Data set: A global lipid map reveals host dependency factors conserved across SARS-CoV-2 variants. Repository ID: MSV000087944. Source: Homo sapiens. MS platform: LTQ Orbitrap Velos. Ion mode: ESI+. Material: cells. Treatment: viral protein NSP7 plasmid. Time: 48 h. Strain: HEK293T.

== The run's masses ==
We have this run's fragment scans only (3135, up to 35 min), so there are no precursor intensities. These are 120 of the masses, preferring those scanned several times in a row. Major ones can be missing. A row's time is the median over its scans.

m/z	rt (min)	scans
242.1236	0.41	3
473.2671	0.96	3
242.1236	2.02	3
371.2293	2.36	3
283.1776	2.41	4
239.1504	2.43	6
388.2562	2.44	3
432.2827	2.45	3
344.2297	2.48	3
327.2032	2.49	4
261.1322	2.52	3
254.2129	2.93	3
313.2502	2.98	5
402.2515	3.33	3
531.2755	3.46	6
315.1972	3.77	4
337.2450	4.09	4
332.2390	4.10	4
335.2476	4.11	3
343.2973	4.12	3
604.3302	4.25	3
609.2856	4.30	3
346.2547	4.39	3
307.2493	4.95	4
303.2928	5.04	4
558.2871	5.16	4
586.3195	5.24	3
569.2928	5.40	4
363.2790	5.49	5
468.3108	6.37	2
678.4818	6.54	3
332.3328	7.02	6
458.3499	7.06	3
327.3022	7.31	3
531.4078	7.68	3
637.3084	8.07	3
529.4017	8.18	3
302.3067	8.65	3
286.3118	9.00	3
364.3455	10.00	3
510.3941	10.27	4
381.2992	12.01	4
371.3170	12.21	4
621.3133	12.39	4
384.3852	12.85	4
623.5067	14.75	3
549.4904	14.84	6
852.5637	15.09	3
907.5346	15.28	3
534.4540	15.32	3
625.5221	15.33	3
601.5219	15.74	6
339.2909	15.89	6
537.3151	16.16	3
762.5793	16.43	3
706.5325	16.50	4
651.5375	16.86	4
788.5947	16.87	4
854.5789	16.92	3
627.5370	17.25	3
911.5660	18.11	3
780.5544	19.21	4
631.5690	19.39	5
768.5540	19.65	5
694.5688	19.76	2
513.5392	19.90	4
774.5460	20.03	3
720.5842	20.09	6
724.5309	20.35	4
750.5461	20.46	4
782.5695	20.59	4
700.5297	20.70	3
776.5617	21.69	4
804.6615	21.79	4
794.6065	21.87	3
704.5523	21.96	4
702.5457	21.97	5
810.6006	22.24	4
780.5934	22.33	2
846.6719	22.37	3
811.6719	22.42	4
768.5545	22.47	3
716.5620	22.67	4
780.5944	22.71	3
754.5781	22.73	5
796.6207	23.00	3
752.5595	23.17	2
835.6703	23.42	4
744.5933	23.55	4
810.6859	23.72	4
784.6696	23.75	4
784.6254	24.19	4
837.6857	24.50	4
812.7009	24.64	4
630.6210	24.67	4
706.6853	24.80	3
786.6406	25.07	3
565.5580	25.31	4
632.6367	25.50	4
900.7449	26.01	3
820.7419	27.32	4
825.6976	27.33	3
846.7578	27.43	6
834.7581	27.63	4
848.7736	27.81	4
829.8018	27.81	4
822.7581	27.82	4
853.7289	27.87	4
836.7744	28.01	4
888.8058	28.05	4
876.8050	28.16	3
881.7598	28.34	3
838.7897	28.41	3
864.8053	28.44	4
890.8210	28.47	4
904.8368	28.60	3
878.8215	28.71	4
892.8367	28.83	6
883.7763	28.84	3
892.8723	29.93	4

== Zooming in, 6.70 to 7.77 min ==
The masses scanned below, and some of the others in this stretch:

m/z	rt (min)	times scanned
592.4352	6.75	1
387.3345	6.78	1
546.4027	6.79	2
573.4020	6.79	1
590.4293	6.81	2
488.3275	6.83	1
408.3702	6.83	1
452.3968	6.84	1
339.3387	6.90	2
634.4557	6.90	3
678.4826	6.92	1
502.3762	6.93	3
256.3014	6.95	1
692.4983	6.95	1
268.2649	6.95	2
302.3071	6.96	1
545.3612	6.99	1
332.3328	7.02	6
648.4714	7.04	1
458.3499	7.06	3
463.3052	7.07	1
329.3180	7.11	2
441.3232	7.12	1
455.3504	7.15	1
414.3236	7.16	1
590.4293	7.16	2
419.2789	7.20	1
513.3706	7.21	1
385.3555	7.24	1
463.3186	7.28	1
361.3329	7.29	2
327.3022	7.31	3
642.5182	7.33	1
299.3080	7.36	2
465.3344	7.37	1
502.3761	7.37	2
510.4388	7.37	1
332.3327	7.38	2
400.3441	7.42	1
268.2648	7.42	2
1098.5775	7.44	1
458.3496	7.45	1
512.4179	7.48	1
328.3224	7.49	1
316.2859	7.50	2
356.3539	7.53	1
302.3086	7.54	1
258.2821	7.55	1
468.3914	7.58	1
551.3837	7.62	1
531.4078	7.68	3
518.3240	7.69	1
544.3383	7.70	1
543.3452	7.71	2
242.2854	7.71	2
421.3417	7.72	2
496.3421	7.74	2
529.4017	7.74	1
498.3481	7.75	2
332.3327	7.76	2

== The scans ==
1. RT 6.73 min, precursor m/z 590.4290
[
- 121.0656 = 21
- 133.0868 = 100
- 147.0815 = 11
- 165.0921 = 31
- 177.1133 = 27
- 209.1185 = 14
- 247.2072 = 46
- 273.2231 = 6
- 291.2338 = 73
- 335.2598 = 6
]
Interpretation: [M+NH4]+ of C31H56O9; a weak lead is CCCCCCCCCc1ccc(OCCOCCOCCOCCOCCOCCOCCOCCO)cc1 or something close to it. (p = 0.52).
Candidates for C31H56O9 [M+NH4]+, with the chance of each: CCCCCCCCCc1ccc(OCCOCCOCCOCCOCCOCCOCCOCCO)cc1 (0.32) | CCCCCCC(C)(C)c1ccc(OCCOCCOCCOCCOCCOCCOCCOCCO)cc1 (0.06) | CCC(C)CCC(CC)c1ccc(OCCOCCOCCOCCOCCOCCOCCOCCO)cc1 (0.04) | CCCCC(CCCC)c1ccc(OCCOCCOCCOCCOCCOCCOCCOCCO)cc1 (0.04) | CCCCCC(C)(CC)c1ccc(OCCOCCOCCOCCOCCOCCOCCOCCO)cc1 (0.03) | other (0.51)
Peak assignments: 291.2338 C19H31O2+ | 273.2231 C19H29O+ | 247.2072 C17H27O+ | 209.1185 C12H17O3+ | 165.0921 C10H13O2+ | 147.0815 C10H11O+ | 121.0656 C8H9O+

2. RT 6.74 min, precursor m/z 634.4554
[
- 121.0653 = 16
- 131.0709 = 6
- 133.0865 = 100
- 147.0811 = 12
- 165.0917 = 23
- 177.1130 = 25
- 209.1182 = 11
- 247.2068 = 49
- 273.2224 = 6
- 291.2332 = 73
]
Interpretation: Tentatively Nonoxynol-9, CCCCCCCCCc1ccc(OCCOCCOCCOCCOCCOCCOCCOCCOCCO)cc1 (C33H60O10, [M+NH4]+). (p = 0.52).
Candidates for C33H60O10 [M+NH4]+, with the chance of each: Nonoxynol-9, CCCCCCCCCc1ccc(OCCOCCOCCOCCOCCOCCOCCOCCOCCO)cc1 (0.52) | CCC(C)CCC(CC)c1ccc(OCCOCCOCCOCCOCCOCCOCCOCCOCCO)cc1 (0.07) | CCC(C)CC(C)(CC)c1ccc(OCCOCCOCCOCCOCCOCCOCCOCCOCCO)cc1 (0.06) | CCCCCCC(C)(C)c1ccc(OCCOCCOCCOCCOCCOCCOCCOCCOCCO)cc1 (0.05) | other (0.30)
Peak assignments: 291.2332 C19H31O2+ | 273.2224 C19H29O+ | 247.2068 C17H27O+ | 209.1182 C12H17O3+ | 177.1130 C8H17O4+ | 165.0917 C10H13O2+ | 147.0811 C10H11O+ | 133.0865 C6H13O3+ | 131.0709 C6H11O3+ | 121.0653 C8H9O+

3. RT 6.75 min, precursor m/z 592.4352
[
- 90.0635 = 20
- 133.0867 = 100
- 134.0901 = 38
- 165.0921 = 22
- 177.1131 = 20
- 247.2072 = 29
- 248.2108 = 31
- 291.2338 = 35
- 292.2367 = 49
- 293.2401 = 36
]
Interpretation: Tentative composition C31H60NO9+. The selected precursor is its M+2 isotope peak.

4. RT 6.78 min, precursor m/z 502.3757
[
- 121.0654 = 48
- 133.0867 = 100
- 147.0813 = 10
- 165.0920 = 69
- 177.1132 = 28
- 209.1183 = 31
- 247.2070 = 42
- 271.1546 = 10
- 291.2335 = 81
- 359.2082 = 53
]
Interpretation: [M+NH4]+ of C27H48O7; a weak lead is CCCCCCCCCc1ccc(OCCOCCOCCOCCOCCOCCO)cc1 or something close to it. (p = 0.52).
Candidates for C27H48O7 [M+NH4]+, with the chance of each: CCCCCCCCCc1ccc(OCCOCCOCCOCCOCCOCCO)cc1 (0.37) | CCCCCCC(C)(C)c1ccc(OCCOCCOCCOCCOCCOCCO)cc1 (0.29) | CCC(C)CCC(CC)c1ccc(OCCOCCOCCOCCOCCOCCO)cc1 (0.04) | other (0.30)
Peak assignments: 359.2082 C18H31O7+ | 271.1546 C14H23O5+ | 247.2070 C17H27O+ | 209.1183 C12H17O3+ | 165.0920 C10H13O2+ | 147.0813 C10H11O+ | 121.0654 C8H9O+

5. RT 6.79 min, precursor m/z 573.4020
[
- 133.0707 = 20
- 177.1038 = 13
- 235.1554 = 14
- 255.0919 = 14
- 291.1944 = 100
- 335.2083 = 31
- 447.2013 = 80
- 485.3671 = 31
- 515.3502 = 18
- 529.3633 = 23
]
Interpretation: Tentative composition C31H57O9+. A better scan would help confirm this.

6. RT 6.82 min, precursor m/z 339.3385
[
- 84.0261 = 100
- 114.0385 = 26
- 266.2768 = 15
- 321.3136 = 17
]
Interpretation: Composition C21H43N2O+; not identified further. A better scan would help confirm this. Much of the strong signal is not assigned to this ion.

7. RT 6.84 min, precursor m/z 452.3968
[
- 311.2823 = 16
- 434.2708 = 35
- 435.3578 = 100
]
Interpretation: Composition C24H54NO6+; not identified further. A better scan would help confirm this.

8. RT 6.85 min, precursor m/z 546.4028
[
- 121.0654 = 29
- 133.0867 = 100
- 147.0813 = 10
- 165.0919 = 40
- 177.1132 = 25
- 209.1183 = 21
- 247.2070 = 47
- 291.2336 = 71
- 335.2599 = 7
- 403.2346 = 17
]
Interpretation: [M+NH4]+ of C29H52O8; a weak lead is CCCCCCCCCc1ccc(OCCOCCOCCOCCOCCOCCOCCO)cc1 or something close to it. (p = 0.51).
Candidates for C29H52O8 [M+NH4]+, with the chance of each: CCCCCCCCCc1ccc(OCCOCCOCCOCCOCCOCCOCCO)cc1 (0.21) | CCCCCCC(C)(C)c1ccc(OCCOCCOCCOCCOCCOCCOCCO)cc1 (0.17) | other (0.62)
Peak assignments: 403.2346 C20H35O8+ | 291.2336 C19H31O2+ | 247.2070 C17H27O+ | 209.1183 C12H17O3+ | 165.0919 C10H13O2+ | 147.0813 C10H11O+ | 121.0654 C8H9O+

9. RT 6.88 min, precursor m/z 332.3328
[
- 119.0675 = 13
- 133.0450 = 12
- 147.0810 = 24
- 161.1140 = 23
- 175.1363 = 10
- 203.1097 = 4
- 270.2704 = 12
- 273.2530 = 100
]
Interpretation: Composition C23H42N+; not identified further. A better scan would help confirm this. Much of the strong signal is not assigned to this ion.

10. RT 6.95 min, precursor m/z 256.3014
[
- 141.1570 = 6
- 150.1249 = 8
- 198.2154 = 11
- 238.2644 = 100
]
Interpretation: Tentative composition C17H38N+. A better scan would help confirm this.

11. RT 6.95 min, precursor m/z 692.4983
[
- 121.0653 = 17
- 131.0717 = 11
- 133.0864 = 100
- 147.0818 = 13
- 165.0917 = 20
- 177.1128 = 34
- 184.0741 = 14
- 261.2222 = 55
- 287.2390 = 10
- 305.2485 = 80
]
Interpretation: Ion C36H70NO11+, likely [M+NH4]+ of C36H66O11; structure open. (p = 0.92).
Candidates for C36H66O11 [M+NH4]+, with the chance of each: CCCCCCCCCCc1ccc(OCCOCCOCCOCCOCCOCCOCCOCCOCCOCCO)cc1 (in silico) (0.19) | CCCCCCCCCCc1ccccc1OCCOCCOCCOCCOCCOCCOCCOCCOCCOCCO (0.04) | other (0.77)
Peak assignments: 305.2485 C20H33O2+ | 287.2390 C20H31O+ | 261.2222 C18H29O+ | 177.1128 C8H17O4+ | 165.0917 C10H13O2+ | 147.0818 C10H11O+ | 133.0864 C6H13O3+ | 131.0717 C6H11O3+ | 121.0653 C8H9O+

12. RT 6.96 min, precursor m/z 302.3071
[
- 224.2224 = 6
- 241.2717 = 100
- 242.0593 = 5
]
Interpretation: Tentative composition C18H40NO2+. Much of the strong signal is not assigned to this ion.

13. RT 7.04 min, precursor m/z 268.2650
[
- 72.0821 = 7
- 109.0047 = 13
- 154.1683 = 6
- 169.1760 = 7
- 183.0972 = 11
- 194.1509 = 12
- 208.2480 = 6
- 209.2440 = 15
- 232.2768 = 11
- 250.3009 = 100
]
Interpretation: Tentative composition C17H34NO+. A better scan would help confirm this. Much of the strong signal is not assigned to this ion.

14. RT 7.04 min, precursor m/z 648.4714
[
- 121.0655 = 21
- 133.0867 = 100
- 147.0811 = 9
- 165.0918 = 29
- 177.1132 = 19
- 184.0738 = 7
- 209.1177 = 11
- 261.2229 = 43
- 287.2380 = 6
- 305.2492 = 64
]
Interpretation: Ion C34H66NO10+, likely [M+NH4]+ of C34H62O10; structure open. (p = 0.96).
Candidates for C34H62O10 [M+NH4]+, with the chance of each: CCCCCCCCCCc1ccc(OCCOCCOCCOCCOCCOCCOCCOCCOCCO)cc1 (in silico) (0.15) | other (0.85)
Peak assignments: 305.2492 C20H33O2+ | 287.2380 C20H31O+ | 261.2229 C18H29O+ | 209.1177 C12H17O3+ | 165.0918 C10H13O2+ | 147.0811 C10H11O+ | 121.0655 C8H9O+

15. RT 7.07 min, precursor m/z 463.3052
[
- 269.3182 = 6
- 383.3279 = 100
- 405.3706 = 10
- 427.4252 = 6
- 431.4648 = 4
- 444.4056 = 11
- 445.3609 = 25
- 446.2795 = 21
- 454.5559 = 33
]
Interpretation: Composition C25H44NaO6+; not identified further. Another ion of the same compound would help confirm this.

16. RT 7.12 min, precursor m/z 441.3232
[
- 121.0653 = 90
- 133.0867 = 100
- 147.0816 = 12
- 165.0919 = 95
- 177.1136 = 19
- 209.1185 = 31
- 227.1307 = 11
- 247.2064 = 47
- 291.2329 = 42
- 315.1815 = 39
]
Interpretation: [M+H]+ of C25H44O6; a weak lead is CCCCCCCCCc1ccc(OCCOCCOCCOCCOCCO)cc1 or something close to it. (p = 0.52).
Candidates for C25H44O6 [M+H]+, with the chance of each: CCCCCCCCCc1ccc(OCCOCCOCCOCCOCCO)cc1 (0.21) | CCCCCCC(C)(C)c1ccc(OCCOCCOCCOCCOCCO)cc1 (0.09) | CCC(C)CCC(CC)c1ccc(OCCOCCOCCOCCOCCO)cc1 (0.04) | other (0.66)
Peak assignments: 315.1815 C16H27O6+ | 291.2329 C19H31O2+ | 247.2064 C17H27O+ | 209.1185 C12H17O3+ | 165.0919 C10H13O2+ | 147.0816 C10H11O+ | 121.0653 C8H9O+

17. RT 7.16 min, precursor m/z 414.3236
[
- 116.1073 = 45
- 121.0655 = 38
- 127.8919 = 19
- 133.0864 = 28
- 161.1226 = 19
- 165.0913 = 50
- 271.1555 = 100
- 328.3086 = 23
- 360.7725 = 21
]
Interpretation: Composition C23H44NO5+; not identified further. (p = 1.00).
Peak assignments: 271.1555 C14H23O5+ | 165.0913 C10H13O2+ | 121.0655 C8H9O+

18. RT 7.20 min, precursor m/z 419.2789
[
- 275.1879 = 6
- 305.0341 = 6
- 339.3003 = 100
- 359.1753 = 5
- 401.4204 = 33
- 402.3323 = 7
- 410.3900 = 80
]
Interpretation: Composition C23H40NaO5+; not identified further. Another ion of the same compound would help confirm this. Much of the strong signal is not assigned to this ion.

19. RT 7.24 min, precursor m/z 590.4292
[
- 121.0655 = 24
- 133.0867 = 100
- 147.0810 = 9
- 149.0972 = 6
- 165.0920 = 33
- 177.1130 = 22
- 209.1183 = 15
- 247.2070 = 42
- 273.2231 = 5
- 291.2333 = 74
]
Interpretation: [M+NH4]+ of C31H56O9; a weak lead is CCCCCCCCCc1ccc(OCCOCCOCCOCCOCCOCCOCCOCCO)cc1 or something close to it. (p = 0.52).
Candidates for C31H56O9 [M+NH4]+, with the chance of each: CCCCCCCCCc1ccc(OCCOCCOCCOCCOCCOCCOCCOCCO)cc1 (0.32) | CCCCCCC(C)(C)c1ccc(OCCOCCOCCOCCOCCOCCOCCOCCO)cc1 (0.06) | CCC(C)CCC(CC)c1ccc(OCCOCCOCCOCCOCCOCCOCCOCCO)cc1 (0.04) | CCCCC(CCCC)c1ccc(OCCOCCOCCOCCOCCOCCOCCOCCO)cc1 (0.04) | CCCCCC(C)(CC)c1ccc(OCCOCCOCCOCCOCCOCCOCCOCCO)cc1 (0.03) | other (0.51)
Peak assignments: 291.2333 C19H31O2+ | 273.2231 C19H29O+ | 247.2070 C17H27O+ | 209.1183 C12H17O3+ | 165.0920 C10H13O2+ | 149.0972 C10H13O+ | 147.0810 C10H11O+ | 121.0655 C8H9O+

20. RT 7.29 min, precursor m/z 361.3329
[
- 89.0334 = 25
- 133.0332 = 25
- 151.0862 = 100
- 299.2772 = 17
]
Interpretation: Composition C21H45O4+; not identified further. A better scan would help confirm this. Much of the strong signal is not assigned to this ion.

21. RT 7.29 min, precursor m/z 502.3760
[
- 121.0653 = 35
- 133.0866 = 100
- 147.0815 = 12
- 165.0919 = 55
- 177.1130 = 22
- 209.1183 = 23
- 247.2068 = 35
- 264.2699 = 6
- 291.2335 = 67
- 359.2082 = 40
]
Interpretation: [M+NH4]+ of C27H48O7; a weak lead is CCCCCCCCCc1ccc(OCCOCCOCCOCCOCCOCCO)cc1 or something close to it. (p = 0.51).
Candidates for C27H48O7 [M+NH4]+, with the chance of each: CCCCCCCCCc1ccc(OCCOCCOCCOCCOCCOCCO)cc1 (0.37) | CCCCCCC(C)(C)c1ccc(OCCOCCOCCOCCOCCOCCO)cc1 (0.29) | CCC(C)CCC(CC)c1ccc(OCCOCCOCCOCCOCCOCCO)cc1 (0.04) | other (0.30)
Peak assignments: 359.2082 C18H31O7+ | 264.2699 C18H34N+ | 247.2068 C17H27O+ | 209.1183 C12H17O3+ | 165.0919 C10H13O2+ | 147.0815 C10H11O+ | 121.0653 C8H9O+

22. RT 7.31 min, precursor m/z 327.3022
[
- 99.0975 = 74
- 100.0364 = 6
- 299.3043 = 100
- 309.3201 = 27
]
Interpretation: Tentative composition C19H39N2O2+. A better scan would help confirm this. Much of the strong signal is not assigned to this ion.

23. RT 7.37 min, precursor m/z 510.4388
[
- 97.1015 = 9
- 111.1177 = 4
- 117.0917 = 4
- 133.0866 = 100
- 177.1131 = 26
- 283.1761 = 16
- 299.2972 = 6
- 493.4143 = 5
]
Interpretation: [M+NH4]+ of C27H56O7; a weak lead is CCCCCCCCCCCCCCCOCCOCCOCCOCCOCCOCCO or something close to it. (p = 0.52).
Candidates for C27H56O7 [M+NH4]+, with the chance of each: CCCCCCCCCCCCCCCOCCOCCOCCOCCOCCOCCO (0.26) | other (0.74)
Peak assignments: 493.4143 C27H57O7+ (loss of NH3) | 283.1761 C12H27O7+ | 117.0917 C6H13O2+ | 111.1177 C8H15+ | 97.1015 C7H13+

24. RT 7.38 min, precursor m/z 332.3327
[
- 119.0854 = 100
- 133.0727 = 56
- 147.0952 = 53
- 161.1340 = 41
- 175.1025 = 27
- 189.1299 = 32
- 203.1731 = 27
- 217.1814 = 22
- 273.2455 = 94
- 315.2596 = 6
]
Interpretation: Tentative composition C23H42N+.

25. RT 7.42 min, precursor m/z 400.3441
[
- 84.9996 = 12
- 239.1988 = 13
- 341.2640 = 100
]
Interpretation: Composition C23H46NO4+; not identified further. Much of the strong signal is not assigned to this ion.

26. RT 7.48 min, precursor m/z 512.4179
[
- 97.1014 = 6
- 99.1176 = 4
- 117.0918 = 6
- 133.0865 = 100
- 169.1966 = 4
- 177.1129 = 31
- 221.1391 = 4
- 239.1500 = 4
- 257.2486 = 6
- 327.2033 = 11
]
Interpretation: Ion C26H58NO8+, likely [M+NH4]+ of C26H54O8; structure open. (p = 0.92).
Candidates for C26H54O8 [M+NH4]+, with the chance of each: Dodecylheptaglycol, CCCCCCCCCCCCOCCOCCOCCOCCOCCOCCOCCO (0.38) | CCCCCCCCCCC(C)OCCOCCOCCOCCOCCOCCOCCO (in silico) (0.04) | CCCCCCCC(CCCC)OCCOCCOCCOCCOCCOCCOCCO (0.04) | other (0.54)
Peak assignments: 327.2033 C14H31O8+ | 257.2486 C16H33O2+ | 239.1500 C10H23O6+ | 221.1391 C10H21O5+ | 177.1129 C8H17O4+ | 169.1966 C12H25+ | 133.0865 C6H13O3+ | 117.0918 C6H13O2+ | 99.1176 C7H15+ | 97.1014 C7H13+

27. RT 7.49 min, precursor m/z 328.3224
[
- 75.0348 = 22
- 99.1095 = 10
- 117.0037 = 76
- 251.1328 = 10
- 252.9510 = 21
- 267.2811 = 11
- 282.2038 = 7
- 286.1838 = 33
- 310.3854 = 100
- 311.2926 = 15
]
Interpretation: Tentative composition C20H42NO2+. Much of the strong signal is not assigned to this ion.

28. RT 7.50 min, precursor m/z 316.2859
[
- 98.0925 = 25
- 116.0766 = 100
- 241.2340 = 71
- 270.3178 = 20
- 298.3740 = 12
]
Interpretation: Tentative composition C18H38NO3+. Much of the strong signal is not assigned to this ion.

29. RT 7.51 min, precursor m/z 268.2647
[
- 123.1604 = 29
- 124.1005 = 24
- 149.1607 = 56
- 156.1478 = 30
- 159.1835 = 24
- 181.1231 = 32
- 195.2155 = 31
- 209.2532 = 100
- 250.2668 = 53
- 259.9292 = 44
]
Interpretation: Tentative composition C17H34NO+. A better scan would help confirm this. Much of the strong signal is not assigned to this ion.

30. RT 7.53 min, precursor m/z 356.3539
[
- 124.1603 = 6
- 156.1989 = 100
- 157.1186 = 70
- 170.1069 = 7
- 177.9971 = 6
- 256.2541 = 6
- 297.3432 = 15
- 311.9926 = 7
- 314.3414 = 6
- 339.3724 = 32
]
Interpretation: Tentative composition C22H46NO2+. Much of the strong signal is not assigned to this ion.

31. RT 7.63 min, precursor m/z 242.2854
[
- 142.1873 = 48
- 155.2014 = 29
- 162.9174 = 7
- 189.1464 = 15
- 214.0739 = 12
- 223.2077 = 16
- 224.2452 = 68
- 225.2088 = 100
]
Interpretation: Composition C16H36N+; not identified further. Much of the strong signal is not assigned to this ion.

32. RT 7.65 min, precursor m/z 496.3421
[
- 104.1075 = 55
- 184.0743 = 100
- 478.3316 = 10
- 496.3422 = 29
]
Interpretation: [M+H]+ of LPC 16:0, C24H50NO7P (rule-based lipid annotation).
Peak assignments: 496.3422 C24H51NO7P+ precursor | 478.3316 C24H49NO6P+ (loss of H2O) | 184.0743 C5H15NO4P+ | 104.1075 C5H14NO+

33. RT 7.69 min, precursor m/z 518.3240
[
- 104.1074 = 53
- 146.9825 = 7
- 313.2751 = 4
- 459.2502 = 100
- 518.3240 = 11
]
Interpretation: Comes out with scan 32, and the two masses fit one molecule, C24H50NO7P, as [M+H]+ there and [M+Na]+ here. Probably LPC 16:0, C24H50NO7P, as [M+Na]+. (p = 0.73).
Peak assignments: 518.3240 C24H50NNaO7P+ precursor | 459.2502 C21H41NaO7P+ (loss of C3H9N) | 313.2751 C19H37O3+ | 146.9825 C2H5NaO4P+ | 104.1074 C5H14NO+

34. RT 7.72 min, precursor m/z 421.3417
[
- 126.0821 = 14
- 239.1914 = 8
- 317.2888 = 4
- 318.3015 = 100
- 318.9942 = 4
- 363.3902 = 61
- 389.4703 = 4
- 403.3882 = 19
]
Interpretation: Likely pendecamaine, CCCCCCCCCCCCCCCC(=O)NCCC[N+](C)(C)CC(=O)[O-] or a close isomer (C23H46N2O3, [M+Na]+). A better scan would help confirm this. (p = 0.73).
Peak assignments: 318.3015 C18H40NO3+

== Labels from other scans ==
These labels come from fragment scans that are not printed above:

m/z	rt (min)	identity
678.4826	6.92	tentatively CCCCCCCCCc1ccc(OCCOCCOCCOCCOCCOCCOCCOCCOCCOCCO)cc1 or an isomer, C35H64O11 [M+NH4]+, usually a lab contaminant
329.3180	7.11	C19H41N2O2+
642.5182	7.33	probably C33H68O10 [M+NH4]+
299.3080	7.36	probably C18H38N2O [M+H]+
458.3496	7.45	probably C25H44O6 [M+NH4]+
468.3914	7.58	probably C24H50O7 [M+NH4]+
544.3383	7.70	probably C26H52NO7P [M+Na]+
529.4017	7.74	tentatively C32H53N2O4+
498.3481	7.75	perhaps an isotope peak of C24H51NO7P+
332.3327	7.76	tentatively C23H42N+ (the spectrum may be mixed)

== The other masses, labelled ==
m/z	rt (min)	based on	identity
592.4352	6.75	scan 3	perhaps an isotope peak of C31H60NO9+
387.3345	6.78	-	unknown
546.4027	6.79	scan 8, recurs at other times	tentatively CCCCCCCCCc1ccc(OCCOCCOCCOCCOCCOCCOCCO)cc1 or an isomer, C29H52O8 [M+NH4]+, usually a lab contaminant (perhaps background, or a peak's tail)
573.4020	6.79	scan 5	tentatively C31H57O9+
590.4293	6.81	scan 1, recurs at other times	tentatively CCCCCCCCCc1ccc(OCCOCCOCCOCCOCCOCCOCCOCCO)cc1 or an isomer, C31H56O9 [M+NH4]+, usually a lab contaminant (perhaps background, or a peak's tail)
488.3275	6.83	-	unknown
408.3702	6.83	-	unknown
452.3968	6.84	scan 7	probably C24H54NO6+
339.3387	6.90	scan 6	probably C21H43N2O+ (the spectrum may be mixed)
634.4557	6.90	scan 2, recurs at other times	tentatively Nonoxynol-9, C33H60O10 [M+NH4]+, usually a lab contaminant (perhaps background, or a peak's tail)
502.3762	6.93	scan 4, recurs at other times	tentatively CCCCCCCCCc1ccc(OCCOCCOCCOCCOCCOCCO)cc1 or an isomer, C27H48O7 [M+NH4]+, usually a lab contaminant (perhaps background, or a peak's tail)
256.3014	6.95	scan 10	tentatively C17H38N+
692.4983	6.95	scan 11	probably C36H66O11 [M+NH4]+
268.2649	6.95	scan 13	tentatively C17H34NO+ (the spectrum may be mixed)
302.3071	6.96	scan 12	tentatively C18H40NO2+ (the spectrum may be mixed)
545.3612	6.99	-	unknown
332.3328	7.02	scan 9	probably C23H42N+ (the spectrum may be mixed)
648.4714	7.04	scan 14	probably C34H62O10 [M+NH4]+
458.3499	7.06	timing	probably [M+NH4]+ of the molecule that gives 441.3232 (tentatively CCCCCCCCCc1ccc(OCCOCCOCCOCCOCCO)cc1 or an isomer), usually a lab contaminant
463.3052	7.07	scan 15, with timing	probably [M+Na]+ of the molecule that gives 441.3232 (tentatively CCCCCCCCCc1ccc(OCCOCCOCCOCCOCCO)cc1 or an isomer), usually a lab contaminant
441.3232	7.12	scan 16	tentatively CCCCCCCCCc1ccc(OCCOCCOCCOCCOCCO)cc1 or an isomer, C25H44O6 [M+H]+, usually a lab contaminant
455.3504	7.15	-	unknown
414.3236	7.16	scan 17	C23H44NO5+
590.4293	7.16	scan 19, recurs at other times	tentatively CCCCCCCCCc1ccc(OCCOCCOCCOCCOCCOCCOCCOCCO)cc1 or an isomer, C31H56O9 [M+NH4]+, usually a lab contaminant (perhaps background, or a peak's tail)
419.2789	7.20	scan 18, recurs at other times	probably C23H40NaO5+ (the spectrum may be mixed) (perhaps background, or a peak's tail)
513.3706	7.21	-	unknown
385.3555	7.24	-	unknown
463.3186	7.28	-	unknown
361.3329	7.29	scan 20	probably C21H45O4+ (the spectrum may be mixed)
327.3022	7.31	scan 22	tentatively C19H39N2O2+ (the spectrum may be mixed)
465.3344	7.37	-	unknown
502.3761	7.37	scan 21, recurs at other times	tentatively CCCCCCCCCc1ccc(OCCOCCOCCOCCOCCOCCO)cc1 or an isomer, C27H48O7 [M+NH4]+, usually a lab contaminant (perhaps background, or a peak's tail)
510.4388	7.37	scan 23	tentatively CCCCCCCCCCCCCCCOCCOCCOCCOCCOCCOCCO or an isomer, C27H56O7 [M+NH4]+, usually a lab contaminant
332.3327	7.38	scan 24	tentatively C23H42N+
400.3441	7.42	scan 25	probably C23H46NO4+ (the spectrum may be mixed)
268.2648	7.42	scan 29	tentatively C17H34NO+ (the spectrum may be mixed)
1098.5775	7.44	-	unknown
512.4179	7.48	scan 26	probably C26H54O8 [M+NH4]+
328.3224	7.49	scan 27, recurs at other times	tentatively C20H42NO2+ (the spectrum may be mixed) (perhaps background, or a peak's tail)
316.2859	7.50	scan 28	tentatively C18H38NO3+ (the spectrum may be mixed)
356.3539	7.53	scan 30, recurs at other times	tentatively C22H46NO2+ (the spectrum may be mixed) (perhaps background, or a peak's tail)
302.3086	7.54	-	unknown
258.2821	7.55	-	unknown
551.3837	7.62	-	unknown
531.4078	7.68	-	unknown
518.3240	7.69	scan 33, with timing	probably [M+Na]+ of the molecule that gives 496.3421 (LPC 16:0)
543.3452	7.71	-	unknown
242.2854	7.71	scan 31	probably C16H36N+ (the spectrum may be mixed)
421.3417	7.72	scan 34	likely pendecamaine or an isomer, C23H46N2O3 [M+Na]+, usually a lab contaminant
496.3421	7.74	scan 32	LPC 16:0, C24H50NO7P [M+H]+

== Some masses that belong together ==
- At 7.12 min, 3 masses probably come from one molecule, tentatively CCCCCCCCCc1ccc(OCCOCCOCCOCCOCCO)cc1 or an isomer (C25H44O6), usually a lab contaminant: 441.3232 [M+H]+, 463.3052 [M+Na]+ and 458.3499 [M+NH4]+.
- At 7.74 min, 2 masses probably come from one molecule, LPC 16:0 (C24H50NO7P): 496.3421 [M+H]+ and 518.3240 [M+Na]+.